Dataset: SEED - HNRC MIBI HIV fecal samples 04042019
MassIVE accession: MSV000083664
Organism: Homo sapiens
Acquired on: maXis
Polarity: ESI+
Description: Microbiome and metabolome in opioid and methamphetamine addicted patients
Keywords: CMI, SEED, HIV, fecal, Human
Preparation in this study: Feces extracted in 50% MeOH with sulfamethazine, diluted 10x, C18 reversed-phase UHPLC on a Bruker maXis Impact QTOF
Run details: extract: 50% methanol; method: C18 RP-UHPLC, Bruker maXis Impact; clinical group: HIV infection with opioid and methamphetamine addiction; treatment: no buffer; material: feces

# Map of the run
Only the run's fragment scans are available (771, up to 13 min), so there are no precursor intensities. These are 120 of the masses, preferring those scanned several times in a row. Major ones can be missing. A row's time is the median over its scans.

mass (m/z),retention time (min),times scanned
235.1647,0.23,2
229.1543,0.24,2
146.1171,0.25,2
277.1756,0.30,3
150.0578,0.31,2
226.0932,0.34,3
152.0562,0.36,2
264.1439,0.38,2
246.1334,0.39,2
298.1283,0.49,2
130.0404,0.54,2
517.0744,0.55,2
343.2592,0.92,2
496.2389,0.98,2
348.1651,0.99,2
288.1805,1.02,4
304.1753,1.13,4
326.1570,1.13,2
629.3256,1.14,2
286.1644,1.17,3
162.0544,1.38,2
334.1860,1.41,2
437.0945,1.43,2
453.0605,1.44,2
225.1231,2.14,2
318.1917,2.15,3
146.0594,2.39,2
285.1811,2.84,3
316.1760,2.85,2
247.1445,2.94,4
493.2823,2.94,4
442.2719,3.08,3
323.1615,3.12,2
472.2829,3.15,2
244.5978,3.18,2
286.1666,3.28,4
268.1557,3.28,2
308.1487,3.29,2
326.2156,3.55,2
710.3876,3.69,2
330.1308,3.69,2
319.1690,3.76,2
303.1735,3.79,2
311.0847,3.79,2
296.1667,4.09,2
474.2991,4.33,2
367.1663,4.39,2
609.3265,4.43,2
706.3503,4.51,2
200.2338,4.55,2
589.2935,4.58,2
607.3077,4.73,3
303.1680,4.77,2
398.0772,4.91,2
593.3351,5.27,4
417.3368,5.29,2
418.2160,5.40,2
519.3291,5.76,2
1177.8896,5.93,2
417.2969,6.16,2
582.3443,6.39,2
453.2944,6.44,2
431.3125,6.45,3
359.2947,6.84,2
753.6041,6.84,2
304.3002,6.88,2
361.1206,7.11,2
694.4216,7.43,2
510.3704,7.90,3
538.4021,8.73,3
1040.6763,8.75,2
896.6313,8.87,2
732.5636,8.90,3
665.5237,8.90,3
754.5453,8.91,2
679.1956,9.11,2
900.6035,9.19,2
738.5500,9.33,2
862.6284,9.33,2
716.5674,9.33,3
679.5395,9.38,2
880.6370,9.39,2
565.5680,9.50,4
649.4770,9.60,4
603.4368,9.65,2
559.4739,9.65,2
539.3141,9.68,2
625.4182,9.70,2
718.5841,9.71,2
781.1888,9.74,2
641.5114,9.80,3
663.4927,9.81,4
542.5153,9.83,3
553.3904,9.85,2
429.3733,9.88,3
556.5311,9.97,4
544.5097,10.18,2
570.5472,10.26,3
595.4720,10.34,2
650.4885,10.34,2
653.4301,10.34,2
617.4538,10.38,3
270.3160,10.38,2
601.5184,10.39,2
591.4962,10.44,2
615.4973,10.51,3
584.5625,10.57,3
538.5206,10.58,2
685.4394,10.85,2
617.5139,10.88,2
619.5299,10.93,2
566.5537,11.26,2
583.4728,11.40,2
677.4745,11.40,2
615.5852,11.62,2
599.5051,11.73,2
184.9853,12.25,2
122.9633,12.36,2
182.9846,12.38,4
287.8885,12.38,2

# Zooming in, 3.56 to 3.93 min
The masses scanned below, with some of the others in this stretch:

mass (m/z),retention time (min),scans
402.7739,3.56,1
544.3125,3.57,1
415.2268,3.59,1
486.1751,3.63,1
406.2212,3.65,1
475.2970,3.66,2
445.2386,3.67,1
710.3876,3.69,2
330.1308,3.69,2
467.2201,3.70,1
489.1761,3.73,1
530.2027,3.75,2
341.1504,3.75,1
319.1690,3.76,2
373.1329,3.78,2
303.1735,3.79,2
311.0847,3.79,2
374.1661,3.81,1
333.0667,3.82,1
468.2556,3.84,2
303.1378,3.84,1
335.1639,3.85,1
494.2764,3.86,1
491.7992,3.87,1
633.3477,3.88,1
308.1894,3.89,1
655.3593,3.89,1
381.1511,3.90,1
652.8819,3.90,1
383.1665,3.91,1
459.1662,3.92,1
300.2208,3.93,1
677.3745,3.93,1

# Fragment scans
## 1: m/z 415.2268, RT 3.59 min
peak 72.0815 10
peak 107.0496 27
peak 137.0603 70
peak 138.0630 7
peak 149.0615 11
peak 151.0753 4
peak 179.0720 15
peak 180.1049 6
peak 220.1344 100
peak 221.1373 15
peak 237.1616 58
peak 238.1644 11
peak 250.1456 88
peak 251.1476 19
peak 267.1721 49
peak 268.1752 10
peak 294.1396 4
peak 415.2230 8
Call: C23H31N2O5+; most likely C23H30N2O5 as [M+H]+. No structure assigned. Class: Phenols.
Chance of each structure for C23H30N2O5 [M+H]+: COc1cc(CCC(=O)NCCCCNC(=O)CCc2ccc(O)cc2)ccc1O (in silico): 0.20; other: 0.80
Fragment ions: m/z 72.0815 C4H10N+; m/z 107.0496 C7H7O+; m/z 137.0603 C8H9O2+; m/z 151.0753 C9H11O2+; m/z 220.1344 C13H18NO2+; m/z 237.1616 C18H21+; m/z 267.1721 C19H23O+; m/z 415.2230 C23H31N2O5+ (precursor)

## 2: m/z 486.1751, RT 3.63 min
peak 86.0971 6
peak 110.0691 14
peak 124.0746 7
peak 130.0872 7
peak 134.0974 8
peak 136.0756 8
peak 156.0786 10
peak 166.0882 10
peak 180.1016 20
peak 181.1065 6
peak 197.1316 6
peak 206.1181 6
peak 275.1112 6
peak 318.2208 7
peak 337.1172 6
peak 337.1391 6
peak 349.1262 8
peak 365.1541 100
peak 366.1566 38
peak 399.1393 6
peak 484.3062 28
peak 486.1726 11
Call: Fragments with one fitting formula: 130.0872 C6H12NO2+, 86.0971 C5H12N+. No formula scored well. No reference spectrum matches.

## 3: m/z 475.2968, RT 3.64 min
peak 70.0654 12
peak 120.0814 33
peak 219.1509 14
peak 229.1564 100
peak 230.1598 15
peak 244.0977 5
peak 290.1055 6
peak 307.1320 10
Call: C25H39N4O5+; most likely C25H38N4O5 as [M+H]+. No structure assigned.
Chance of each structure for C25H38N4O5 [M+H]+: CCC(C)C(NC(=O)C1CCCN1C(=O)C(Cc1ccccc1)NC(=O)C(N)C(C)C)C(=O)O (in silico): 0.12; CC(C)CC(NC(=O)C1CCCN1C(=O)C(Cc1ccccc1)NC(=O)C(N)C(C)C)C(=O)O (in silico): 0.05; other: 0.83
Fragment ions: m/z 70.0654 C4H8N+; m/z 120.0814 C8H10N+; m/z 244.0977 C14H14NO3+

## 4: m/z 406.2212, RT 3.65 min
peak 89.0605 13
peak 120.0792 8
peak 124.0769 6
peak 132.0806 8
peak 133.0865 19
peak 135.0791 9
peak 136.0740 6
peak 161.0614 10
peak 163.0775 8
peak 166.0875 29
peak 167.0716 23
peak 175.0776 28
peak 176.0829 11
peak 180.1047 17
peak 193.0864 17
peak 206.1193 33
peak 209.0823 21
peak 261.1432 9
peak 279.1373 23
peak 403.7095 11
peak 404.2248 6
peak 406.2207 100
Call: Fragments with one fitting formula: 132.0806 C9H10N+, 89.0605 C4H9O2+. No formula scored well. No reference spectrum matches.

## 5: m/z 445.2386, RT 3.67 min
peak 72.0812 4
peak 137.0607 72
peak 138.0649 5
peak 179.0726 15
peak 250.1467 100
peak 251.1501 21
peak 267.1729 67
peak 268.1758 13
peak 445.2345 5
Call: Ranked ion formulas (unconfirmed): C25H34KN4O+, score 0.70. The first would be C25H34N4O as [M+K]+. Under C25H34KN4O+: fragment formulas: 267.1729 C19H23O+, 72.0812 C4H10N+. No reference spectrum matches.

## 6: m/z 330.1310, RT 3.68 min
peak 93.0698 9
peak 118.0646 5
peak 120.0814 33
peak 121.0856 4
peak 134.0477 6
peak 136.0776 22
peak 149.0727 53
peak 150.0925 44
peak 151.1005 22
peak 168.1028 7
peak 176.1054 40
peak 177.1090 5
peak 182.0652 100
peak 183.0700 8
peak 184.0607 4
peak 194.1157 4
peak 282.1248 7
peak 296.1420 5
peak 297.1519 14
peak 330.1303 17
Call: Best structure, with high confidence: Ufiprazole, COc1ccc2nc(SCc3ncc(C)c(OC)c3C)[nH]c2c1 (C17H19N3O2S, [M+H]+).

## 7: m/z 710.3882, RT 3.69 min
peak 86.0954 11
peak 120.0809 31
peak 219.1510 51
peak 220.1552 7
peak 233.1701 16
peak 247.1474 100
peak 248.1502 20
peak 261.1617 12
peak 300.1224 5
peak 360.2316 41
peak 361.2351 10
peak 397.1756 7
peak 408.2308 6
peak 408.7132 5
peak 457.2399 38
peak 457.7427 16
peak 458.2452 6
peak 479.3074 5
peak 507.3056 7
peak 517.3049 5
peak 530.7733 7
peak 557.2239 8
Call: Fragments with one fitting formula: 120.0809 C8H10N+, 86.0954 C5H12N+. Ranked ion formulas (unconfirmed): C33H61NO13P+, score 0.25. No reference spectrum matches.

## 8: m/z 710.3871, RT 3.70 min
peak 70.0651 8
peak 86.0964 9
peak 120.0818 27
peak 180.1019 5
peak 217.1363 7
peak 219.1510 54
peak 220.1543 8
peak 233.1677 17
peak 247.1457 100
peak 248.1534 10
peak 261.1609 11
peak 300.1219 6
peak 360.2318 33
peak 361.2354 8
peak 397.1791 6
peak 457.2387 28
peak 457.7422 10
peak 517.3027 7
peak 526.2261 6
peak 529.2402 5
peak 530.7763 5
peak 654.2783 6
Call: Fragments with one fitting formula: 86.0964 C5H12N+, 70.0651 C4H8N+. No formula scored well. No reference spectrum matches.

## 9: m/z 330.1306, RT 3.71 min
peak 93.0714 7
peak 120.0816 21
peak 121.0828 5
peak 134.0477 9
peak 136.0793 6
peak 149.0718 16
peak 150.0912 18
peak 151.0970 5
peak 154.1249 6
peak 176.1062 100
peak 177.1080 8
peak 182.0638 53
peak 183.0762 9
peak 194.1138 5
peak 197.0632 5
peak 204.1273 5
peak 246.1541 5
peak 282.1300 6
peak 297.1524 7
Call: [M+H]+ of C17H19N3O2S; a weak lead is Ufiprazole, COc1ccc2nc(SCc3ncc(C)c(OC)c3C)[nH]c2c1 or something close to it. A better scan would help confirm this.
Chance of each structure for C17H19N3O2S [M+H]+: Ufiprazole, COc1ccc2nc(SCc3ncc(C)c(OC)c3C)[nH]c2c1: 0.44; other: 0.56
Fragment ions: m/z 120.0816 C8H10N+; m/z 136.0793 C5H14NOS+; m/z 149.0718 C8H9N2O+; m/z 150.0912 C9H12NO+; m/z 176.1062 C11H14NO+; m/z 182.0638 C9H12NOS+; m/z 197.0632 C10H13O2S+

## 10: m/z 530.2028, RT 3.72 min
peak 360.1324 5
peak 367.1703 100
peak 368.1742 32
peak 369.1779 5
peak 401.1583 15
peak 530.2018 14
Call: Ion formula C27H28N7O3S+; adduct and structure open.

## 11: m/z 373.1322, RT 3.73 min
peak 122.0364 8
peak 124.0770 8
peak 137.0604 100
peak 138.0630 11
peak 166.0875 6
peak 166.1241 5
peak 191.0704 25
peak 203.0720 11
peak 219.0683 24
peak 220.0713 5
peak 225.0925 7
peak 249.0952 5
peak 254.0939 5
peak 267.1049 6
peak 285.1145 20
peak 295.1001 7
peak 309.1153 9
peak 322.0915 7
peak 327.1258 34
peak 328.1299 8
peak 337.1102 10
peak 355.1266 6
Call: Tentative composition C20H21O7+. A better scan would help confirm this.
Fragment ions: m/z 137.0604 C8H9O2+; m/z 191.0704 C11H11O3+

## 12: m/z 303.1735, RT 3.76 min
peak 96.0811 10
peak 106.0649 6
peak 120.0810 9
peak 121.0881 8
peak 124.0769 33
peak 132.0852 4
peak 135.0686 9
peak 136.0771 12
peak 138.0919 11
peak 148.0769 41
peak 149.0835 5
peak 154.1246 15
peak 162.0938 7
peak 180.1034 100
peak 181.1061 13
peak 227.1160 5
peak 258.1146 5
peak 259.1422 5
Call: Fragments with one fitting formula: 138.0919 C8H12NO+, 96.0811 C6H10N+. No formula scored well. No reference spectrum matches.

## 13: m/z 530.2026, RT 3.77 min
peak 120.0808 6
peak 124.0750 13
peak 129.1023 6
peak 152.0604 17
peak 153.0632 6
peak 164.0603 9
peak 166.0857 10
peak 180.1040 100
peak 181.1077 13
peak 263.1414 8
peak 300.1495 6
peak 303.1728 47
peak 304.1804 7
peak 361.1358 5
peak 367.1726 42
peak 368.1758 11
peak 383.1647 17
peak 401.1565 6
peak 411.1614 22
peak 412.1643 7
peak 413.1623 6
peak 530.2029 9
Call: Likely CC(=O)NC(CSC(CC#N)c1cc(C)c(Nc2ccnc(Nc3ccc(C#N)cc3)n2)c(C)c1)C(=O)O (C27H27N7O3S, [M+H]+). A better scan would help confirm this.
Chance of each structure for C27H27N7O3S [M+H]+: CC(=O)NC(CSC(CC#N)c1cc(C)c(Nc2ccnc(Nc3ccc(C#N)cc3)n2)c(C)c1)C(=O)O: 0.71; other: 0.29
Fragment ions: m/z 120.0808 C8H10N+; m/z 124.0750 C7H10NO+; m/z 129.1023 C6H13N2O+; m/z 180.1040 C7H18NO2S+; m/z 303.1728 C22H23O+

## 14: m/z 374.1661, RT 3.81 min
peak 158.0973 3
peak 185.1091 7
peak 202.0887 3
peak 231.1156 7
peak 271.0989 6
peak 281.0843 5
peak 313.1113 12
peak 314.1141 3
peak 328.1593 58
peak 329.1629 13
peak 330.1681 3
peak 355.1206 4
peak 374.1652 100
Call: Precursor loses CH2O2 to 328.1593. Ranked ion formulas (unconfirmed): C20H25ClN3O2+, score 0.16. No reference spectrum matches.

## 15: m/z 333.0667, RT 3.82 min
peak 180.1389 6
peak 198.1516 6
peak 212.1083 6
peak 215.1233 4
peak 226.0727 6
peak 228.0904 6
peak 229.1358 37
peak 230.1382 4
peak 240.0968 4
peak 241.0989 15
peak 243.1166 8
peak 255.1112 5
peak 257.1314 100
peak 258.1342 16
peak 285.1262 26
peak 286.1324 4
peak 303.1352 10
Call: Likely metal adduct ion.

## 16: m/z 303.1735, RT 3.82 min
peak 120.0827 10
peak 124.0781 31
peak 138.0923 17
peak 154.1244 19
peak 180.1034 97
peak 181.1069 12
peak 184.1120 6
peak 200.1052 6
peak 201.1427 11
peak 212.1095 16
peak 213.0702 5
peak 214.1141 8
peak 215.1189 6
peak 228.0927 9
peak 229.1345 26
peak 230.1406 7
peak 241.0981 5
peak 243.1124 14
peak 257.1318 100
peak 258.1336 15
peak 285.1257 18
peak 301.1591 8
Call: Precursor loses C2H6O to 257.1318, C3H9NO2 to 212.1095. Fragments with one fitting formula: 138.0923 C8H12NO+. No formula scored well. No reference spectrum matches.

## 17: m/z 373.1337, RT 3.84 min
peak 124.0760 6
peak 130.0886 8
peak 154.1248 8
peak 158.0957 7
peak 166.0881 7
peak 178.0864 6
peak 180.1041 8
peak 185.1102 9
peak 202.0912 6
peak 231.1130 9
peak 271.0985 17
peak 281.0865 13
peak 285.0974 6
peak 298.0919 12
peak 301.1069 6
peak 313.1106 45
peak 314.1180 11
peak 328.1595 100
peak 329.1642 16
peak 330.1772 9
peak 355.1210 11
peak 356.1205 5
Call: Precursor loses H2O to 355.1210, C2H4O2 to 313.1106. No formula scored well. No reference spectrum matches.

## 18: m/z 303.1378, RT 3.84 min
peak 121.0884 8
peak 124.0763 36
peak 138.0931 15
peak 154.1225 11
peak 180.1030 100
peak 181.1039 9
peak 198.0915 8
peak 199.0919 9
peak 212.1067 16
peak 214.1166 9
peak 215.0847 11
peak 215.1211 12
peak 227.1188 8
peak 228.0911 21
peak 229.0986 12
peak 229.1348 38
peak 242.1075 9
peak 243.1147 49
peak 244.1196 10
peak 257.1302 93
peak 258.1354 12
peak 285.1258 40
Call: Precursor loses H2O to 285.1258, CH2O2 to 257.1302, C2H4O2 to 243.1147, C2H2O3 to 229.1348. Fragments with one fitting formula: 124.0763 C7H10NO+. No formula scored well. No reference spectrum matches.

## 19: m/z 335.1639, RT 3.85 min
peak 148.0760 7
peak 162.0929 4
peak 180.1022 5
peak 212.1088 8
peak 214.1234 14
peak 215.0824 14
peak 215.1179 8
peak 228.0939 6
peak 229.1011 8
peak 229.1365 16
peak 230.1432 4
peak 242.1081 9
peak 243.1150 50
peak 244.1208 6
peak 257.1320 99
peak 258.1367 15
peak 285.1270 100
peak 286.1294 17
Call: Ranked ion formulas (unconfirmed): C14H27N2O5S+, score 0.24. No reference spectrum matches.

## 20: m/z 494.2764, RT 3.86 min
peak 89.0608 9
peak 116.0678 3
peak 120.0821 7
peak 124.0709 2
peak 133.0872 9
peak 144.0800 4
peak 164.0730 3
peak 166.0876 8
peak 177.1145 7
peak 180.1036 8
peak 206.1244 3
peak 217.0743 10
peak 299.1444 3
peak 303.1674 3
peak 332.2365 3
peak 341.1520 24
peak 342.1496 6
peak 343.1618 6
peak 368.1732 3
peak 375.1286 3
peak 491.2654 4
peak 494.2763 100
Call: Fragments with one fitting formula: 89.0608 C4H9O2+. No formula scored well. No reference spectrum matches.

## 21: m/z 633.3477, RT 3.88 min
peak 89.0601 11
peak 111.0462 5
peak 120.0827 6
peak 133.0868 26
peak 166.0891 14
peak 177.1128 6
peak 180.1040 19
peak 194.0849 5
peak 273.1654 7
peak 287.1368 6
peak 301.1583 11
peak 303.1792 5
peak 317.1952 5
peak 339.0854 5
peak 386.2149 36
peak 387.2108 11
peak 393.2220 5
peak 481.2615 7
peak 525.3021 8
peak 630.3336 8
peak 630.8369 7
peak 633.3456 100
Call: Fragments with one fitting formula: 89.0601 C4H9O2+. No formula scored well. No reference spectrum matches.

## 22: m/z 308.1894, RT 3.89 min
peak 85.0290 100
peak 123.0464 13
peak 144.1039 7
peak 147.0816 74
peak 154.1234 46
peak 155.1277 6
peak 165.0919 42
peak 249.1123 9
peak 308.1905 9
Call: Ion formula C17H26NO4+; adduct and structure open.
Chance of each structure for C17H25NO4 [M+H]+: CC(C)c1ccc(C(=O)OC(CC(=O)[O-])C[N+](C)(C)C)cc1 (in silico): 0.13; CCCc1ccc(C(=O)OC(CC(=O)[O-])C[N+](C)(C)C)cc1 (in silico): 0.04; other: 0.83
Fragment ions: m/z 85.0290 C4H5O2+; m/z 154.1234 C9H16NO+; m/z 165.0919 C10H13O2+; m/z 249.1123 C14H17O4+ (loss of C3H9N)

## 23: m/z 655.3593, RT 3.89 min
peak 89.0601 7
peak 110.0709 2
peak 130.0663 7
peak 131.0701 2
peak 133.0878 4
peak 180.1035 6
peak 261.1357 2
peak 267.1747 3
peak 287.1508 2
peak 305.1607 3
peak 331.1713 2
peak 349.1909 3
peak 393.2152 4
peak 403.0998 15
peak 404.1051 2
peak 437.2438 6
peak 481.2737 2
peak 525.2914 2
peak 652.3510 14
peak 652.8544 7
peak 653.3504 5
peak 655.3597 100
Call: Fragments with one fitting formula: 89.0601 C4H9O2+. No formula scored well. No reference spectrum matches.

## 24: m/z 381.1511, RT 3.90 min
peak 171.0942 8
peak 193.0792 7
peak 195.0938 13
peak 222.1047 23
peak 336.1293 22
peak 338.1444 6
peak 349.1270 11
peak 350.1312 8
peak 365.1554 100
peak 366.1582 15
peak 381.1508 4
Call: Precursor loses CH3NO to 336.1293. Ranked ion formulas (unconfirmed): C18H26ClN4OS+, score 0.16. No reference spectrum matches.

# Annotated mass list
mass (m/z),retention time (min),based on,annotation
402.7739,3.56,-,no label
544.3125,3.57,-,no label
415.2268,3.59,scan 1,probably C23H30N2O5 [M+H]+
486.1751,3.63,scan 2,no label
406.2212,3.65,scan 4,no label
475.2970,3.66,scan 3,probably C25H38N4O5 [M+H]+
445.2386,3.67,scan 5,no label
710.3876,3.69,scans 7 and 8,no label
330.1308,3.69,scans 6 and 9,"likely Ufiprazole, C17H19N3O2S [M+H]+"
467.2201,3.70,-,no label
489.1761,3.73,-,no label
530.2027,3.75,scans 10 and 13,"likely CC(=O)NC(CSC(CC#N)c1cc(C)c(Nc2ccnc(Nc3ccc(C#N)cc3)n2)c(C)c1)C(=O)O, C27H27N7O3S [M+H]+"
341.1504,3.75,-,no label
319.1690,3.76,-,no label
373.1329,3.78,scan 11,tentatively C20H21O7+
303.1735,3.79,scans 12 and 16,no label
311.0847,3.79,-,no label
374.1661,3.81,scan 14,no label
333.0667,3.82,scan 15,probably a metal adduct ion
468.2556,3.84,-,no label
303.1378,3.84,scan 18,no label
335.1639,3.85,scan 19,no label
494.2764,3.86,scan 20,no label
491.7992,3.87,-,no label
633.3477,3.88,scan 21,no label
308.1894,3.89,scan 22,C17H26NO4+
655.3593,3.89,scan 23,no label
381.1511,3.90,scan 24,no label
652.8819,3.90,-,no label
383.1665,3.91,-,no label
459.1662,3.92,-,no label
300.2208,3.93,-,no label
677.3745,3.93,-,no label